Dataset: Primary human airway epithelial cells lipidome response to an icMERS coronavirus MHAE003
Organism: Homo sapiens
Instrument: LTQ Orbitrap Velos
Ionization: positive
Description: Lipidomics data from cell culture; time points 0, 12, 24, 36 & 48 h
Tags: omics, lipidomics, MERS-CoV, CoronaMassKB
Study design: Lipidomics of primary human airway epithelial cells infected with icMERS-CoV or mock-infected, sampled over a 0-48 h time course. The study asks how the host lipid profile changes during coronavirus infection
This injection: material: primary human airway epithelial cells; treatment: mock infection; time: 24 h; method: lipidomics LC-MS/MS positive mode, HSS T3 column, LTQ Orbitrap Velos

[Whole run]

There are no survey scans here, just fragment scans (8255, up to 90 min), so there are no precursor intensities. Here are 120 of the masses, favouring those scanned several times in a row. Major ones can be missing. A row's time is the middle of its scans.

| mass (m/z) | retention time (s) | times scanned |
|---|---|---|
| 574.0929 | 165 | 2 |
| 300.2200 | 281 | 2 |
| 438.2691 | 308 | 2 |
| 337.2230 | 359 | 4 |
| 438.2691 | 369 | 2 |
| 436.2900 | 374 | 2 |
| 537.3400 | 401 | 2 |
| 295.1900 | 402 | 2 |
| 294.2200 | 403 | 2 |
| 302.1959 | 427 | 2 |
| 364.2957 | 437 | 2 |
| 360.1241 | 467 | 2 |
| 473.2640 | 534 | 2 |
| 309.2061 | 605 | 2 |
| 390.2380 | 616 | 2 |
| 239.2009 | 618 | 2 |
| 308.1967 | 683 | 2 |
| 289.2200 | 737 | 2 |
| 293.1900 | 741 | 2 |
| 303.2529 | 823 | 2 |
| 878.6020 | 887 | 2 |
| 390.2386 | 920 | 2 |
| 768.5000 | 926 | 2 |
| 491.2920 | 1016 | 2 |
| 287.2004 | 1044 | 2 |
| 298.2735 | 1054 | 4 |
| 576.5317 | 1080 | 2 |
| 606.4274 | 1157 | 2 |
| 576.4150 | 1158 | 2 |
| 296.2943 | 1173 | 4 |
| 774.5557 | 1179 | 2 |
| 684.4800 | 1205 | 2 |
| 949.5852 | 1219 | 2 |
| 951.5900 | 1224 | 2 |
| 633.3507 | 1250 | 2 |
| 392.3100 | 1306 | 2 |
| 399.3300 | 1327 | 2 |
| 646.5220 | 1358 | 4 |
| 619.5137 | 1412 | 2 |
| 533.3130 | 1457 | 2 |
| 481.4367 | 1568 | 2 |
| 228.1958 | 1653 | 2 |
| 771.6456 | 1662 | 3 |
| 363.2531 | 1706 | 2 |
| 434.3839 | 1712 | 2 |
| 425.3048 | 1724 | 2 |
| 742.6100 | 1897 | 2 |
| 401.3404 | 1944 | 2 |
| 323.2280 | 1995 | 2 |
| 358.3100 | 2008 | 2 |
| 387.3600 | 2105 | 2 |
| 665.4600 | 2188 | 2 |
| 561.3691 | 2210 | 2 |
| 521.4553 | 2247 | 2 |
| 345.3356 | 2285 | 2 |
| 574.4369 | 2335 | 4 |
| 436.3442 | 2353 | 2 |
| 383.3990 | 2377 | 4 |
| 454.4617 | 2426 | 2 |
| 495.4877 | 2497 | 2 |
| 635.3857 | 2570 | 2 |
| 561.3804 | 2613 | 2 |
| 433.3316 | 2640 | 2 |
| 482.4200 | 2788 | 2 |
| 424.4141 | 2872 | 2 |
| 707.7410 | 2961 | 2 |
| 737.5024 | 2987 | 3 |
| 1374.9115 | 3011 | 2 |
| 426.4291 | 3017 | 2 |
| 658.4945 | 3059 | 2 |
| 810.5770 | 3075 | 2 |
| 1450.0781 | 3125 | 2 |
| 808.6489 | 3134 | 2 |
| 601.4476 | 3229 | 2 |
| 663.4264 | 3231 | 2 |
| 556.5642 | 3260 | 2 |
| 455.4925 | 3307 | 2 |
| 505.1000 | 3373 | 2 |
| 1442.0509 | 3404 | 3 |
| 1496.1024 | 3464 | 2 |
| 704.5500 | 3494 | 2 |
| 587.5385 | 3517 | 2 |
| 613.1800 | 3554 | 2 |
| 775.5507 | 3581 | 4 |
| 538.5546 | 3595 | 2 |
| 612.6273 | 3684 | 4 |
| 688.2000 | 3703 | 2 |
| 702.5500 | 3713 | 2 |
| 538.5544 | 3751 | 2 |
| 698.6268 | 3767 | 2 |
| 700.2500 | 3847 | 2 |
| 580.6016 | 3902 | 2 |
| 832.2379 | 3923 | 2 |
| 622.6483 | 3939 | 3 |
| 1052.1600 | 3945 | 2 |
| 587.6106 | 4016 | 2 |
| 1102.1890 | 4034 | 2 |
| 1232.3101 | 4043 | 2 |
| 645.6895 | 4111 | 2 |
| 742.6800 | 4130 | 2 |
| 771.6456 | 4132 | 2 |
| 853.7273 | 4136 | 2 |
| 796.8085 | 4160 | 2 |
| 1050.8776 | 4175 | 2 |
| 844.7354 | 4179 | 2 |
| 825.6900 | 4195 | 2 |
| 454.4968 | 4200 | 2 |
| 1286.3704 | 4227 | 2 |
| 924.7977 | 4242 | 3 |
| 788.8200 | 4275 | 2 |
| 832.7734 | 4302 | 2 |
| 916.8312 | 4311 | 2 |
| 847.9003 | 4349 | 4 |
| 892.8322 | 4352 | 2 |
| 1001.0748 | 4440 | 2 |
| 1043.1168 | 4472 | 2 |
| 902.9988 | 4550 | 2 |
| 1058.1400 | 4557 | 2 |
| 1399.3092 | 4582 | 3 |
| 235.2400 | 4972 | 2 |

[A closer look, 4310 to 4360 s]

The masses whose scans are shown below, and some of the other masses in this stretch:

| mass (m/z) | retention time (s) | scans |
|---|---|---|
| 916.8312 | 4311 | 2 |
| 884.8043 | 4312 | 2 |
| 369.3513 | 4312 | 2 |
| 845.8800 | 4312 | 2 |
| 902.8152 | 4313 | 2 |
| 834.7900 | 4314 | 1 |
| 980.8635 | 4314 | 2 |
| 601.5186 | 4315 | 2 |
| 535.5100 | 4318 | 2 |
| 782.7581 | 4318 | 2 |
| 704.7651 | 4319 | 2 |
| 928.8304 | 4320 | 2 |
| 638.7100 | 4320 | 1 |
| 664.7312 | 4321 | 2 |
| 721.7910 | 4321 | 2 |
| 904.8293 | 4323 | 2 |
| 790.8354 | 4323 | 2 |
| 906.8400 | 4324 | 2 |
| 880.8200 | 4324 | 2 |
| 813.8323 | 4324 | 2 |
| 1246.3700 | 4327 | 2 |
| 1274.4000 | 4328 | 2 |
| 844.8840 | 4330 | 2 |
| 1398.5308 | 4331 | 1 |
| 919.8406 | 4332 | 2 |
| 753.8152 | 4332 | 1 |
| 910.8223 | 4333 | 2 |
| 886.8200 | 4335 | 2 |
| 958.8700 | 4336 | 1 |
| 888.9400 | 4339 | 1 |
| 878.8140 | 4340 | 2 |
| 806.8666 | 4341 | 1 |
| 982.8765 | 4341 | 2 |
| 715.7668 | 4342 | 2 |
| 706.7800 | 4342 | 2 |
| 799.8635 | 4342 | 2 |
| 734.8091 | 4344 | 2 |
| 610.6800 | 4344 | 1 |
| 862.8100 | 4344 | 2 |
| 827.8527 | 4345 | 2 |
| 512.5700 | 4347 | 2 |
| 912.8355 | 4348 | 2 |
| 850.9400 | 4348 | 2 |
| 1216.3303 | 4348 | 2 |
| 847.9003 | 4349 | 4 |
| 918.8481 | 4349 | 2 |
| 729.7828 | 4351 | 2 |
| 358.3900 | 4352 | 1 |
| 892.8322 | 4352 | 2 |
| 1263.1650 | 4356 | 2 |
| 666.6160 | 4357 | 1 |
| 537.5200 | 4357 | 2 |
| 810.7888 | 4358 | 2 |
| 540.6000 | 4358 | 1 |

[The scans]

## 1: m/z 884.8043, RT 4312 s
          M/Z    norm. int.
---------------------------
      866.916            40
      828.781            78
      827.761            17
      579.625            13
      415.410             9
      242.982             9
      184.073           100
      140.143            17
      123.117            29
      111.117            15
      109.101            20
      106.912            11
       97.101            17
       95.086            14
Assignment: Low-mass fragments fit 140.143 C9H18N+, 123.117 C9H15+, 111.117 C8H15+, 109.101 C8H13+, 97.101 C7H13+, 95.086 C7H11+.

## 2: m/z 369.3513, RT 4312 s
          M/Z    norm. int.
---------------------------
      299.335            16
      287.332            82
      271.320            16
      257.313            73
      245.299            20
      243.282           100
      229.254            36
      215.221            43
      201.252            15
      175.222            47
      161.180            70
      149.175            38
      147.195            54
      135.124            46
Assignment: The ion is C27H45+. A better scan would help confirm this. Much of the strong signal is not assigned to this ion.

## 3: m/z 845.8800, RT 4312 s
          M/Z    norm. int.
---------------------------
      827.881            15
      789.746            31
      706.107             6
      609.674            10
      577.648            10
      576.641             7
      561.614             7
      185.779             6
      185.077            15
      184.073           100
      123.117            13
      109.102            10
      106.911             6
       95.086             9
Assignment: Low-mass fragments fit 123.117 C9H15+, 109.102 C8H13+, 95.086 C7H11+.

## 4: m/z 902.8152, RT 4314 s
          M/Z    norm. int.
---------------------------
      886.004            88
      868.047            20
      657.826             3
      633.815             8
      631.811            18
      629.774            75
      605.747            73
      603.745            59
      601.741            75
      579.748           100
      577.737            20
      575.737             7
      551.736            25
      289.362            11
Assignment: Best ion formula, uncertain: C57H108NO6+.

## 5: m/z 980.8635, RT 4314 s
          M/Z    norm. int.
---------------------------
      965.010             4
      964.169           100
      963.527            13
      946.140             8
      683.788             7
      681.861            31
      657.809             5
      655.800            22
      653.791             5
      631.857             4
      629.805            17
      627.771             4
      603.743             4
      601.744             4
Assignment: Best ion formula, uncertain: C63H114NO6+. A better scan would help confirm this. Much of the strong signal is not assigned to this ion.

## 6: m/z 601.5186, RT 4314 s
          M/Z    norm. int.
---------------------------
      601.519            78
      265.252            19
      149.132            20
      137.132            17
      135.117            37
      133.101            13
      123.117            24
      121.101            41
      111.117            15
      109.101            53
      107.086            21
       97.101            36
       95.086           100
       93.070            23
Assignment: Ion C39H69O4+, likely [M+H-H2O]+ of C39H70O5; structure open.
Peak formulas, by exact mass:
93.070: C7H9+
95.086: C7H11+
97.101: C7H13+
107.086: C8H11+
109.101: C8H13+
111.117: C8H15+
121.101: C9H13+
123.117: C9H15+
133.101: C10H13+
135.117: C10H15+
137.132: C10H17+
149.132: C11H17+
265.252: C18H33O+
601.519: C39H69O4+ (precursor)

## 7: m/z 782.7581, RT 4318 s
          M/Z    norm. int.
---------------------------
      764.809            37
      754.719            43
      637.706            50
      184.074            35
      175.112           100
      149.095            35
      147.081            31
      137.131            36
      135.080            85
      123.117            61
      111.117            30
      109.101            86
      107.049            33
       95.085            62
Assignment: Low-mass fragments fit 123.117 C9H15+, 111.117 C8H15+, 109.101 C8H13+, 95.085 C7H11+.

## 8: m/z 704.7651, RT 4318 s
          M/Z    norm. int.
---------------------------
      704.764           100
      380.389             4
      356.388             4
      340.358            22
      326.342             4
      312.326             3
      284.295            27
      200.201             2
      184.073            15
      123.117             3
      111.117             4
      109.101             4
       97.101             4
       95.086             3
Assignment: Low-mass fragments fit 123.117 C9H15+, 111.117 C8H15+, 109.101 C8H13+, 97.101 C7H13+, 95.086 C7H11+.

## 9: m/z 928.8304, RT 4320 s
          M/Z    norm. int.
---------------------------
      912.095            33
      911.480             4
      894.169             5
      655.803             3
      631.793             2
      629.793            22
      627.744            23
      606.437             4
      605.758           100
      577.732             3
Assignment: Best ion formula, uncertain: C59H110NO6+. A better scan would help confirm this.

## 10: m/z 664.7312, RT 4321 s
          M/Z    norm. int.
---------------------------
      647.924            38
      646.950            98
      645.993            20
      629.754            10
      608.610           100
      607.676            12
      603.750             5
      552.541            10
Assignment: Reads as inorganic or metal-containing ion.

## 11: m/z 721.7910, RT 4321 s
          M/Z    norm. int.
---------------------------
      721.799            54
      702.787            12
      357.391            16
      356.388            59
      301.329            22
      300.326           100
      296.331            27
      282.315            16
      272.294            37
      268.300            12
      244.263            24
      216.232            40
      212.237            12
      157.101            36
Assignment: Low-mass fragments fit 157.101 C12H13+. Tentative formulas, best first: C48H101N2O+ 0.08.

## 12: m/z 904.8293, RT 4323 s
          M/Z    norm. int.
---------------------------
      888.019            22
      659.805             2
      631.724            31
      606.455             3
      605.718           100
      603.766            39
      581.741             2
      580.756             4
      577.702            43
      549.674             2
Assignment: The ion is C57H110NO6+. A better scan would help confirm this.

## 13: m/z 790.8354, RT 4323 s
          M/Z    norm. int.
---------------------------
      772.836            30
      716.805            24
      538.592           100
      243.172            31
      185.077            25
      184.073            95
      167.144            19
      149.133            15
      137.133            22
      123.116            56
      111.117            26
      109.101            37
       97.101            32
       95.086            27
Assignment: Low-mass fragments fit 167.144 C11H19O+, 149.133 C11H17+, 137.133 C10H17+, 123.116 C9H15+, 111.117 C8H15+, 109.101 C8H13+, 97.101 C7H13+, 95.086 C7H11+.

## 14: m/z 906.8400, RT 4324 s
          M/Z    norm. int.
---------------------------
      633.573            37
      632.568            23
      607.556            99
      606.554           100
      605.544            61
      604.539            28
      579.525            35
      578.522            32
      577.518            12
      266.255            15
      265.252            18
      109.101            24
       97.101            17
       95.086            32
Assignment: Best ion formula, uncertain: C57H112NO6+. Class: Glycerolipids. A better scan would help confirm this.
Peak formulas, by exact mass:
95.086: C7H11+
97.101: C7H13+
109.101: C8H13+
265.252: C18H33O+
577.518: C37H69O4+
604.539: C39H72O4+•
633.573: C40H75NO4+•

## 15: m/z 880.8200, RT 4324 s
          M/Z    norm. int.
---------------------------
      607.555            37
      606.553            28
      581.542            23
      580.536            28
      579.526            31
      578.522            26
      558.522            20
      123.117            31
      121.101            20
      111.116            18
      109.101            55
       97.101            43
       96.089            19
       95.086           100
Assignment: Low-mass fragments fit 123.117 C9H15+, 121.101 C9H13+, 111.116 C8H15+, 109.101 C8H13+, 97.101 C7H13+, 95.086 C7H11+.

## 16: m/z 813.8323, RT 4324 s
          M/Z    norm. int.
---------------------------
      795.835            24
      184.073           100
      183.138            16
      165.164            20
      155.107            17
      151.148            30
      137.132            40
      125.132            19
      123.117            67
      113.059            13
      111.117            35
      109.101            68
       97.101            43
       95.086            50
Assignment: Low-mass fragments fit 165.164 C12H21+, 151.148 C11H19+, 137.132 C10H17+, 125.132 C9H17+, 123.117 C9H15+, 111.117 C8H15+, 109.101 C8H13+, 97.101 C7H13+, 95.086 C7H11+.

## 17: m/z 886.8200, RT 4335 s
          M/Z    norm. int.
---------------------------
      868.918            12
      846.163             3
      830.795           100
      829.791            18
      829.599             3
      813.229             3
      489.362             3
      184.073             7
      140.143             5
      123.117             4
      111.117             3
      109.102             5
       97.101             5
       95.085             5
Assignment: Low-mass fragments fit 140.143 C9H18N+, 97.101 C7H13+.

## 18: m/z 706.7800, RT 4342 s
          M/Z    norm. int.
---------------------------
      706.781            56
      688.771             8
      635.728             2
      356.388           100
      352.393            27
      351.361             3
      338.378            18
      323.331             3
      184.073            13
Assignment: Tentative formulas, best first: C48H100NO+ 0.79. Under C48H100NO+: assigned product ions: 688.771 C48H98N+, 356.388 C23H50NO+, 352.393 C24H50N+, 338.378 C23H48N+.

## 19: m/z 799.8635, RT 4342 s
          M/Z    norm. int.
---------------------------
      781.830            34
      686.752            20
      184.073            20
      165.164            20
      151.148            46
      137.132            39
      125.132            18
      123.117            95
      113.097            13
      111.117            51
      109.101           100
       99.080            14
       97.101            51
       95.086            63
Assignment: Low-mass fragments fit 165.164 C12H21+, 151.148 C11H19+, 137.132 C10H17+, 125.132 C9H17+, 123.117 C9H15+, 113.097 C7H13O+, 111.117 C8H15+, 109.101 C8H13+, 97.101 C7H13+, 95.086 C7H11+.

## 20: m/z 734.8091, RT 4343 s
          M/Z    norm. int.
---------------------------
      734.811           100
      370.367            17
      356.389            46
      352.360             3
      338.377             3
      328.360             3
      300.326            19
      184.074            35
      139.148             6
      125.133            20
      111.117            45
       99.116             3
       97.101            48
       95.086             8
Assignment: Tentative formulas, best first: C50H104NO+ 0.51. Under C50H104NO+: fragments: 356.389 C23H50NO+, 338.377 C23H48N+, 300.326 C19H42NO+, 139.148 C10H19+, 125.133 C9H17+, 111.117 C8H15+, 99.116 C7H15+, 97.101 C7H13+, 95.086 C7H11+.

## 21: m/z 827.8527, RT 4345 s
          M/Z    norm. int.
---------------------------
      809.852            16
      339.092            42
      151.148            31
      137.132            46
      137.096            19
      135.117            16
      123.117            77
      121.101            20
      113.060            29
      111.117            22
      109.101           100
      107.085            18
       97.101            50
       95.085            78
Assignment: Low-mass fragments fit 151.148 C11H19+, 137.132 C10H17+, 135.117 C10H15+, 123.117 C9H15+, 121.101 C9H13+, 111.117 C8H15+, 109.101 C8H13+, 107.085 C8H11+, 97.101 C7H13+, 95.085 C7H11+.

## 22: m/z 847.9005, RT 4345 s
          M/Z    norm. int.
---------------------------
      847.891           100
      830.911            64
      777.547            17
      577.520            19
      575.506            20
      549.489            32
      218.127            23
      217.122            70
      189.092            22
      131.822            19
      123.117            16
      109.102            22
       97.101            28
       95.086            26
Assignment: Low-mass fragments fit 123.117 C9H15+, 109.102 C8H13+, 97.101 C7H13+, 95.086 C7H11+.

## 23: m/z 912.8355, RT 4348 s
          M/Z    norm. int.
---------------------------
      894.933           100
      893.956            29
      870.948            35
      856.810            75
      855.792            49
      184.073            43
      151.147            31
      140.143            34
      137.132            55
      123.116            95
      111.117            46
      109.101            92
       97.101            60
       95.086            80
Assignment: Low-mass fragments fit 151.147 C11H19+, 140.143 C9H18N+, 137.132 C10H17+, 123.116 C9H15+, 111.117 C8H15+, 109.101 C8H13+, 97.101 C7H13+, 95.086 C7H11+.

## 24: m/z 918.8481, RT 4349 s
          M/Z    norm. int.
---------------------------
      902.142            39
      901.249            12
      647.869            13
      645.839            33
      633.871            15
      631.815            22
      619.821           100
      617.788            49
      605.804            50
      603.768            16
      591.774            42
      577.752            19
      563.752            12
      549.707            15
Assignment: Best ion formula, uncertain: C58H112NO6+.

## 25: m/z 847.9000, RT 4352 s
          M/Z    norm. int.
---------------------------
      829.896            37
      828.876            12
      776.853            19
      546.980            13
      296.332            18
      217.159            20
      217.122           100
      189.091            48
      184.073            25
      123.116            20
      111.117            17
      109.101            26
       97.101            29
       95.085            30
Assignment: Best ion formula, uncertain: C57H116NO2+. What was isolated is the M+1 isotope of that ion.

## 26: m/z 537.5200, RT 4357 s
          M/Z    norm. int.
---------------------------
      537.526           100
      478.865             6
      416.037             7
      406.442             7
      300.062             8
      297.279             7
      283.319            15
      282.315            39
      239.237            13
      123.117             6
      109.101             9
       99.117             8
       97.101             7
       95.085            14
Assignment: Low-mass fragments fit 123.117 C9H15+, 109.101 C8H13+, 99.117 C7H15+, 97.101 C7H13+, 95.085 C7H11+.

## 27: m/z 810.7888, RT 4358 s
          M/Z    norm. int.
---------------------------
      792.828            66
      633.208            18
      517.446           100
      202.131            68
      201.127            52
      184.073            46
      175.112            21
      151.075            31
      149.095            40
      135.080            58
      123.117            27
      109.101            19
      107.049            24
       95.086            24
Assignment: Low-mass fragments fit 123.117 C9H15+, 109.101 C8H13+, 95.086 C7H11+.

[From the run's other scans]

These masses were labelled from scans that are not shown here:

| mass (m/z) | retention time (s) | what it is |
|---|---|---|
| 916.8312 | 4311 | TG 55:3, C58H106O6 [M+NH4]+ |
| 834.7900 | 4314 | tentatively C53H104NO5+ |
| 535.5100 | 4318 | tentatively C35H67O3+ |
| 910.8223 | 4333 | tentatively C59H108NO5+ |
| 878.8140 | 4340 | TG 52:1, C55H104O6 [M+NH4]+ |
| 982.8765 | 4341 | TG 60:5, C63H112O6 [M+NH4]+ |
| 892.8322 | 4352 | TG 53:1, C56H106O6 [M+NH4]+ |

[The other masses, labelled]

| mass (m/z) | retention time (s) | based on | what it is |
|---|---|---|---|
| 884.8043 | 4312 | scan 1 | unknown |
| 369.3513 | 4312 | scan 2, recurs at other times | probably C27H45+ (the spectrum may be mixed) (perhaps background, or a peak's tail) |
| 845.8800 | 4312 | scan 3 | unknown |
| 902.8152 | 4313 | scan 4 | tentatively C57H108NO6+ |
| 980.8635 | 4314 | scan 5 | tentatively C63H114NO6+ (the spectrum may be mixed) |
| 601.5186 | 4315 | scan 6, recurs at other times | probably C39H70O5 [M+H-H2O]+ (perhaps background, or a peak's tail) |
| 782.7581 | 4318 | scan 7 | unknown |
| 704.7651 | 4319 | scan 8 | unknown |
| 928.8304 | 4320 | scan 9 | tentatively C59H110NO6+ |
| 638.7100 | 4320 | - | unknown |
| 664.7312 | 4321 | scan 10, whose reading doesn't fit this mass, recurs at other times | unknown (perhaps background, or a peak's tail) |
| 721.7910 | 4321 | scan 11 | unknown |
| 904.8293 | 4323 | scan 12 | probably C57H110NO6+ |
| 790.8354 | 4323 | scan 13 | unknown |
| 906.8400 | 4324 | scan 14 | tentatively C57H112NO6+ |
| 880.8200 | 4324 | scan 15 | unknown |
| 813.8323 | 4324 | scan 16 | unknown |
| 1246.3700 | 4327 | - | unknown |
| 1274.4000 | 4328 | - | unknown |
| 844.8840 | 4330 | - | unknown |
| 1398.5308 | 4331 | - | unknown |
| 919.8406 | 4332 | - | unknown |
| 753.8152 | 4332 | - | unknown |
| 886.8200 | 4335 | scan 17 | unknown |
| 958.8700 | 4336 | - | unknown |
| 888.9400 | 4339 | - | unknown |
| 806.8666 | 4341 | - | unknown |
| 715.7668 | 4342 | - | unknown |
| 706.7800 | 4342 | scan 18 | unknown |
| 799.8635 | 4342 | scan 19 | unknown |
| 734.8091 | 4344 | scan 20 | unknown |
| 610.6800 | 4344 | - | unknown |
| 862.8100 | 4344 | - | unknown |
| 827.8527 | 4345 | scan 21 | unknown |
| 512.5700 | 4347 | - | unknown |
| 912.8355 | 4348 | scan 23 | unknown |
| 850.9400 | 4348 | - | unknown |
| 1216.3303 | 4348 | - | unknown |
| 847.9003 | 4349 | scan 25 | perhaps an isotope peak of C57H116NO2+ |
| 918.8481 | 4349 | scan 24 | tentatively C58H112NO6+ |
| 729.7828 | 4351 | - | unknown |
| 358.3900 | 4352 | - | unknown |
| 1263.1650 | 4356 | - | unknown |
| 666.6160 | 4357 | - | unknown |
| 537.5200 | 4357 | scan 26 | unknown |
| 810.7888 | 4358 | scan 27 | unknown |
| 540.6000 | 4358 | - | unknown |